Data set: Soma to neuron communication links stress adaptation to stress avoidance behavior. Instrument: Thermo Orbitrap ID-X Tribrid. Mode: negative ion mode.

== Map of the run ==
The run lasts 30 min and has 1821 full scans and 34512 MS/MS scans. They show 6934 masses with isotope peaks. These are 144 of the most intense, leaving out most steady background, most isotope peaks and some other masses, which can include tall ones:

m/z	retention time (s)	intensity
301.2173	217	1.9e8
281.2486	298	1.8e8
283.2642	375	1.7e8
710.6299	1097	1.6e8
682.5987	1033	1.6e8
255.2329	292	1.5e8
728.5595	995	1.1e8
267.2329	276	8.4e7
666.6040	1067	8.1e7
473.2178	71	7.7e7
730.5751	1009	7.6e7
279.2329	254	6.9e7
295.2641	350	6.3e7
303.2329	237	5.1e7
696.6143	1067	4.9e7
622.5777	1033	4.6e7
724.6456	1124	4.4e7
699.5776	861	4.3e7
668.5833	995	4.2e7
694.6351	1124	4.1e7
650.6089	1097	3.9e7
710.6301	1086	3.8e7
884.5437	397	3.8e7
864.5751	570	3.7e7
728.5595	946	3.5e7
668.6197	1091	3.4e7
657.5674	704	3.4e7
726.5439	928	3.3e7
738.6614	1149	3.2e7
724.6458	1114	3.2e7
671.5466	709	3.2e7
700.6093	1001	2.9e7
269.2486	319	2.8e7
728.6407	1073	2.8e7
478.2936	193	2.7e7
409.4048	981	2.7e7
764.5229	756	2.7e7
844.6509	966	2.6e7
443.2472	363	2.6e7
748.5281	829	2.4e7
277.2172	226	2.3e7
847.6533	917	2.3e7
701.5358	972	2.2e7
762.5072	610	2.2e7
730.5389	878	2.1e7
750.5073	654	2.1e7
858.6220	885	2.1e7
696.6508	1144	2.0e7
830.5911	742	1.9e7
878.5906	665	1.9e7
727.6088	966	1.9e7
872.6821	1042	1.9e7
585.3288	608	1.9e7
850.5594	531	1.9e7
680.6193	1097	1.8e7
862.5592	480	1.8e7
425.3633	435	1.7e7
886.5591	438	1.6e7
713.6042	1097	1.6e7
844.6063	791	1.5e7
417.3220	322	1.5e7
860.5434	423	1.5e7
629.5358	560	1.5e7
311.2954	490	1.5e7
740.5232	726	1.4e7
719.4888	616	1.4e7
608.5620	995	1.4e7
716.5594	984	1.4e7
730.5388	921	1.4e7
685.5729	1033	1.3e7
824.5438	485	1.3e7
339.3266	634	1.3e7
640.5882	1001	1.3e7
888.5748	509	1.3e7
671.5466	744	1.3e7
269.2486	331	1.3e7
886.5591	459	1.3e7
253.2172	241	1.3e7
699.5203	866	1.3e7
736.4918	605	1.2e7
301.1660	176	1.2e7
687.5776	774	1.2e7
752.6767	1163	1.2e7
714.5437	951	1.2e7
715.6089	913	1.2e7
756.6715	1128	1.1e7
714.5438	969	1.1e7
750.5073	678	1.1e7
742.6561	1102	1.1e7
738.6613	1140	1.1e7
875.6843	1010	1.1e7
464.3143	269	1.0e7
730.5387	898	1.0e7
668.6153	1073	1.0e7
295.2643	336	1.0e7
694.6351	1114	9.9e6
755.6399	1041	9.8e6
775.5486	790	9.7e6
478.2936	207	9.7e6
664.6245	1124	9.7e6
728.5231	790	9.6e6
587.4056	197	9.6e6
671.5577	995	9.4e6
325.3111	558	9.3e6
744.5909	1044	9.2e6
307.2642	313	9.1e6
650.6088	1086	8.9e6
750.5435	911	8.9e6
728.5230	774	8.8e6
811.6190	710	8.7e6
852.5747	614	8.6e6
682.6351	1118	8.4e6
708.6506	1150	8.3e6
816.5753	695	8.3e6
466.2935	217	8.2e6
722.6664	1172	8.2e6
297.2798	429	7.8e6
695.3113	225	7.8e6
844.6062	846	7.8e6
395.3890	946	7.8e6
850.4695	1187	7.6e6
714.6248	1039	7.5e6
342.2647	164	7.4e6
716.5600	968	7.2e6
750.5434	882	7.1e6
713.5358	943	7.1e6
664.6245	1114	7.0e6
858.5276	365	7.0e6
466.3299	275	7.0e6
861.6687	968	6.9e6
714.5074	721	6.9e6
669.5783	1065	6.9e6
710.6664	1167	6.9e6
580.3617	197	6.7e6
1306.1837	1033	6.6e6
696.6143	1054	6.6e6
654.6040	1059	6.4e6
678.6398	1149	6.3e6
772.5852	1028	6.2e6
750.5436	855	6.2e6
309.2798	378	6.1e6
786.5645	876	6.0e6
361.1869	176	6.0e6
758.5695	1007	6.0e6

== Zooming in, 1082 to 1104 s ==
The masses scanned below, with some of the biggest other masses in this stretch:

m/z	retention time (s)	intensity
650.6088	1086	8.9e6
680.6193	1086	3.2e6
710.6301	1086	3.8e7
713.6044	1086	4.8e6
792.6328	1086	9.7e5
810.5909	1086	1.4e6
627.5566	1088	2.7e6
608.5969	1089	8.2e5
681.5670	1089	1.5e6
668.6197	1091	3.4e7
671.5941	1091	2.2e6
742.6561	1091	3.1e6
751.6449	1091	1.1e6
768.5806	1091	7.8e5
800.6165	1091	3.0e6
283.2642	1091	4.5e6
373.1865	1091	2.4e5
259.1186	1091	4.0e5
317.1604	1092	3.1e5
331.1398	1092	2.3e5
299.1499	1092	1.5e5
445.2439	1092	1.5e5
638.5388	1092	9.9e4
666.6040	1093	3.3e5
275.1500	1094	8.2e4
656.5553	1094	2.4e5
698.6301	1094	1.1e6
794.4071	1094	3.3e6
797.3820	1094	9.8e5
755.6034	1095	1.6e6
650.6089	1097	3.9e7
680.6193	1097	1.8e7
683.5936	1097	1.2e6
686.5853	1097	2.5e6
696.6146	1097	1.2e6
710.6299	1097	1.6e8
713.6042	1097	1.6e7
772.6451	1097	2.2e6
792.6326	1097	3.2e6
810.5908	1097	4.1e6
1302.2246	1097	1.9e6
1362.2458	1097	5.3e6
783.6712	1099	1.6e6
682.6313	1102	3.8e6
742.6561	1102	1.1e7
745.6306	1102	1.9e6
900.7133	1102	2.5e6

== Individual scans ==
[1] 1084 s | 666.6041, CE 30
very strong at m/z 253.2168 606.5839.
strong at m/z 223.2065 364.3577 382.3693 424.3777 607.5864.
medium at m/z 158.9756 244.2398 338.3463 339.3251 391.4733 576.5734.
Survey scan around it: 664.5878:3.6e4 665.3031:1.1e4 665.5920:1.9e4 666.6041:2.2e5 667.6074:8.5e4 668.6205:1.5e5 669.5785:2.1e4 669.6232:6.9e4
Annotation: Composition C41H80NO5-; not identified further. Class: Sphingolipids.
Peaks: 223.2065 = C15H27O-; 253.2168 = C16H29O2-; 364.3577 = C24H46NO-; 382.3693 = C24H48NO2-; 576.5734 = C38H74NO2-; 606.5839 = C39H76NO3-

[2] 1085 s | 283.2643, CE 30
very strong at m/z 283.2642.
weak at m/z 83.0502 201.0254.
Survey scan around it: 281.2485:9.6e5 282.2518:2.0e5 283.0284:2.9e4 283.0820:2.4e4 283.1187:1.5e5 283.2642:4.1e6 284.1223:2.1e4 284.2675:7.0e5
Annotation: Tentative composition C18H35O2-. This scan alone may not settle the call.

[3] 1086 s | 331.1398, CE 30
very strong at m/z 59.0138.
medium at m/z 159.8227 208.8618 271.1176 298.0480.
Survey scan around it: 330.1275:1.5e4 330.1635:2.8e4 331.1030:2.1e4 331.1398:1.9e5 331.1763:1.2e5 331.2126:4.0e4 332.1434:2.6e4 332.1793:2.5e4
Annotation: Composition C15H23O8-; not identified further.
Peaks: 59.0138 = C2H3O2-

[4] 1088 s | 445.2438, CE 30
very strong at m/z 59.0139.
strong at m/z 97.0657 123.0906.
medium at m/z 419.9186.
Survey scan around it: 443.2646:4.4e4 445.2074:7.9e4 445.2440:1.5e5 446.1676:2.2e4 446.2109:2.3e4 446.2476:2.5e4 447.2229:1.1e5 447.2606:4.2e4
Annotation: Tentative composition C22H37O9-.
Peaks: 59.0139 = C2H3O2-; 97.0657 = C6H9O-

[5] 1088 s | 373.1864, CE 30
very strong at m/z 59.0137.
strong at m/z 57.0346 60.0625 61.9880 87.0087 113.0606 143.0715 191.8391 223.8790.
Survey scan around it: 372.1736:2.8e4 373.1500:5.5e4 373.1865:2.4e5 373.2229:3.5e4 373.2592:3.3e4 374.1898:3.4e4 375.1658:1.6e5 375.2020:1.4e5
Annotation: Composition C18H29O8-; not identified further.
Peaks: 57.0346 = C3H5O-; 59.0137 = C2H3O2-; 87.0087 = C3H3O3-; 113.0606 = C6H9O2-; 143.0715 = C7H11O3-

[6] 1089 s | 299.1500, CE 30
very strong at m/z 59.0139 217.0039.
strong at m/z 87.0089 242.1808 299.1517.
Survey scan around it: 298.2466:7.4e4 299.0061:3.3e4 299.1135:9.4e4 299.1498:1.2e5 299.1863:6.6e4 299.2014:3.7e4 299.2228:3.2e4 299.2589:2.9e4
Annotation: Composition C15H23O6-; not identified further. Another ion of the same compound would help confirm this.
Peaks: 59.0139 = C2H3O2-; 87.0089 = C3H3O3-; 299.1517 = C15H23O6- precursor

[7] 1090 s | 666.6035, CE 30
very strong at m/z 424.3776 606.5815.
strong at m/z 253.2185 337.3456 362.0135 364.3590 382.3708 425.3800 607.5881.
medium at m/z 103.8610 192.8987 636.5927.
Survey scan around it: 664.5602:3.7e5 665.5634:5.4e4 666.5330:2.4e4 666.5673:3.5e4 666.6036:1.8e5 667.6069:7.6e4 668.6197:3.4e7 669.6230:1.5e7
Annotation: Composition C41H80NO5-; not identified further.

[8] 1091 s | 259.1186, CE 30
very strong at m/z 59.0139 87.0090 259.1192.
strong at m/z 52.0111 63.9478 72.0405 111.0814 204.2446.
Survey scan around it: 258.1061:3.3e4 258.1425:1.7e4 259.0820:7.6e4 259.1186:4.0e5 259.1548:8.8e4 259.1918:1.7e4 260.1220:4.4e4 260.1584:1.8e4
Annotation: Composition C12H19O6-; not identified further.
Peaks: 59.0139 = C2H3O2-; 87.0090 = C3H3O3-; 111.0814 = C7H11O-; 259.1192 = C12H19O6- precursor

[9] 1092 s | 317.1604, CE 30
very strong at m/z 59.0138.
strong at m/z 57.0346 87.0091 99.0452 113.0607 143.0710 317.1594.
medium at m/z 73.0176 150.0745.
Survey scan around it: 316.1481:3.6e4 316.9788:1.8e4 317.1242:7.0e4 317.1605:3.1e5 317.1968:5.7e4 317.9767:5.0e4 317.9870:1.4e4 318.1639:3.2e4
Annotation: Composition C15H25O7-; not identified further.
Peaks: 57.0346 = C3H5O-; 59.0138 = C2H3O2-; 87.0091 = C3H3O3-; 99.0452 = C5H7O2-; 113.0607 = C6H9O2-; 143.0710 = C7H11O3-; 317.1594 = C15H25O7- precursor

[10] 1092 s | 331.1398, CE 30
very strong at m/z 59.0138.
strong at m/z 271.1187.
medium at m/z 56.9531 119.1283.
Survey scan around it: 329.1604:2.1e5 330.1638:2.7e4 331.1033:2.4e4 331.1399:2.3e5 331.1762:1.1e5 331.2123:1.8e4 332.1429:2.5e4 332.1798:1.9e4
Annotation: Composition C15H23O8-; not identified further.
Peaks: 59.0138 = C2H3O2-; 271.1187 = C13H19O6-

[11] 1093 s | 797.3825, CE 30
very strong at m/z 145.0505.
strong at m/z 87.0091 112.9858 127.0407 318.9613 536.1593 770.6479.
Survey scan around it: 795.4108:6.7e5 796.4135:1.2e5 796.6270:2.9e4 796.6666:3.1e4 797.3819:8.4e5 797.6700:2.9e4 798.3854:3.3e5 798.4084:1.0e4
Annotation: No annotation.

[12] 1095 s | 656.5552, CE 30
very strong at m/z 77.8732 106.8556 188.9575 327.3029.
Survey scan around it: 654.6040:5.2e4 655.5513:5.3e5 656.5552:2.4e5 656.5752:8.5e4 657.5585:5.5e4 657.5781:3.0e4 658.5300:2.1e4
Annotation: Reads as inorganic or metal-containing ion.

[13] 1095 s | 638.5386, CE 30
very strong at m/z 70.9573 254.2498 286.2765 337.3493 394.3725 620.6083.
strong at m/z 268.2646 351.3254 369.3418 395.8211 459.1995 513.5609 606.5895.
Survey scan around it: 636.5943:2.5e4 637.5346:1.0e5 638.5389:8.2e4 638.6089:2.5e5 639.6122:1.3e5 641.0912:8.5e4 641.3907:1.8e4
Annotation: Tentative composition C46H69O-. The selected precursor is its M+1 isotope peak. The spectrum may be mixed.

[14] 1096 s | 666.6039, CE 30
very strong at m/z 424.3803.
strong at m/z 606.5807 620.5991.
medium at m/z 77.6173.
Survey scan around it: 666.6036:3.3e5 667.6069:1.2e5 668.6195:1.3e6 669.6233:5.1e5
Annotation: Composition C41H80NO5-; not identified further.
Peaks: 424.3803 = C26H50NO3-; 620.5991 = C40H78NO3-

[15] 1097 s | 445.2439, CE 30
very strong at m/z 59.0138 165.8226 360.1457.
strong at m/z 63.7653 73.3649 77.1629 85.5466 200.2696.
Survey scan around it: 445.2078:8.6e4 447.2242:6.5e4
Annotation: Tentative composition C22H37O9-. This scan alone may not settle the call. Much of the strong signal is not assigned to this ion.

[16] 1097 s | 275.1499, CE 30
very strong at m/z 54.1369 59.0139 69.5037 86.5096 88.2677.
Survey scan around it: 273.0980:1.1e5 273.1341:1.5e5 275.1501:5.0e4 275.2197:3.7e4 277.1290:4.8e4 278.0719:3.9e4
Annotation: Composition C13H23O6-; not identified further. This scan alone may not settle the call. Much of the strong signal is not assigned to this ion.

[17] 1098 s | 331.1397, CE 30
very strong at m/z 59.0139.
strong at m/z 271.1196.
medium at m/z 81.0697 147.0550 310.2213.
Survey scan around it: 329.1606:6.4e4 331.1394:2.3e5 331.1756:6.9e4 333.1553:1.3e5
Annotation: Composition C15H23O8-; not identified further.
Peaks: 59.0139 = C2H3O2-; 271.1196 = C13H19O6-

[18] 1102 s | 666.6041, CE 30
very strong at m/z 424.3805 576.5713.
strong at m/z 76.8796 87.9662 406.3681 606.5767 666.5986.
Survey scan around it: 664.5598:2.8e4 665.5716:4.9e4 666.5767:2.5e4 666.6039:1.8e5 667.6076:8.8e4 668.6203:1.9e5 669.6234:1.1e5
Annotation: Composition C41H80NO5-; not identified further. This scan alone may not settle the call.
Peaks: 406.3681 = C26H48NO2-; 424.3805 = C26H50NO3-; 576.5713 = C38H74NO2-; 666.5986 = C41H80NO5- precursor

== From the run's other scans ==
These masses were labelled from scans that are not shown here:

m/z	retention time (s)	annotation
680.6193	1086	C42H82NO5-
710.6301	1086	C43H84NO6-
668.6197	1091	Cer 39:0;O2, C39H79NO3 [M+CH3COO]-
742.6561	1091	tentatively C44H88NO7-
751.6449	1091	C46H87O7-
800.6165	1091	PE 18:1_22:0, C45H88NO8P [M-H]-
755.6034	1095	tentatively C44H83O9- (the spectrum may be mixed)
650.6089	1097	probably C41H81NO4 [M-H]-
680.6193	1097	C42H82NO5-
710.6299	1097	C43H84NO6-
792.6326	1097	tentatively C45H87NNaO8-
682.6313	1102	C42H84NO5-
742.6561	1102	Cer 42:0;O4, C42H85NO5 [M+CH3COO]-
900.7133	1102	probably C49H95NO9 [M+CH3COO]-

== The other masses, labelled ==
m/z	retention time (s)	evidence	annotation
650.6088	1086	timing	probably [M-H]- of the molecule that gives 710.6301 (C41H81NO4)
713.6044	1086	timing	probably [M+NO3]- of the molecule that gives 710.6301 (C41H81NO4)
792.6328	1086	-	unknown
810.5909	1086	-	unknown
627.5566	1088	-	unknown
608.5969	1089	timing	probably [M-H]- of the molecule that gives 668.6197 (Cer 39:0;O2)
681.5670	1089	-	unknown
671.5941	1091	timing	probably [M+NO3]- of the molecule that gives 668.6197 (Cer 39:0;O2)
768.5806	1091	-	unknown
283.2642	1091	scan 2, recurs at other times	tentatively C18H35O2- (perhaps background, or a peak's tail)
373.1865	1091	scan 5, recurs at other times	C18H29O8- (perhaps background, or a peak's tail)
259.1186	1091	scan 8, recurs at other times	C12H19O6- (perhaps background, or a peak's tail)
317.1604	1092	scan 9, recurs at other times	C15H25O7- (perhaps background, or a peak's tail)
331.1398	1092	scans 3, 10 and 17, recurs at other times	C15H23O8- (perhaps background, or a peak's tail)
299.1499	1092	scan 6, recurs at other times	probably C15H23O6- (perhaps background, or a peak's tail)
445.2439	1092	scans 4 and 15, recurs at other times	tentatively C22H37O9- (perhaps background, or a peak's tail)
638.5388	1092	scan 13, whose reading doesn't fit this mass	unknown
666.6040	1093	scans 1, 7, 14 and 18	C41H80NO5-
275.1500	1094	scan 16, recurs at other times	probably C13H23O6- (the spectrum may be mixed) (perhaps background, or a peak's tail)
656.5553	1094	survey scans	probably an isotope peak of 655.5514
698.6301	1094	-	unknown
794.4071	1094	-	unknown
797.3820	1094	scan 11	unknown
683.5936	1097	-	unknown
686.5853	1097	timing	probably [M+Cl]- of the molecule that gives 650.6089 (C41H81NO4)
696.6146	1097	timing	probably [M+HCOO]- of the molecule that gives 650.6089 (C41H81NO4)
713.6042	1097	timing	probably [M+NO3]- of the molecule that gives 650.6089 (C41H81NO4)
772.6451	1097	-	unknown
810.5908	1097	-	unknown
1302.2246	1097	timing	probably [2M-H]- of the molecule that gives 650.6089 (C41H81NO4)
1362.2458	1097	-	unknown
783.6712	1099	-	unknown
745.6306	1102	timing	probably [M+NO3]- of the molecule that gives 742.6561 (Cer 42:0;O4)

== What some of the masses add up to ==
- At 1086 s, 3 masses probably come from one molecule, C41H81NO4: 710.6301 [M+CH3COO]-, 650.6088 [M-H]- and 713.6044 [M+NO3]-.
- At 1091 s, 3 masses probably come from one molecule, Cer 39:0;O2 (C39H79NO3): 668.6197 [M+CH3COO]-, 608.5969 [M-H]- and 671.5941 [M+NO3]-.
- At 1097 s, 5 masses probably come from one molecule, C41H81NO4: 650.6089 [M-H]-, 696.6146 [M+HCOO]-, 686.5853 [M+Cl]-, 713.6042 [M+NO3]- and 1302.2246 [2M-H]-.
- At 1102 s, 2 masses probably come from one molecule, Cer 42:0;O4 (C42H85NO5): 742.6561 [M+CH3COO]- and 745.6306 [M+NO3]-.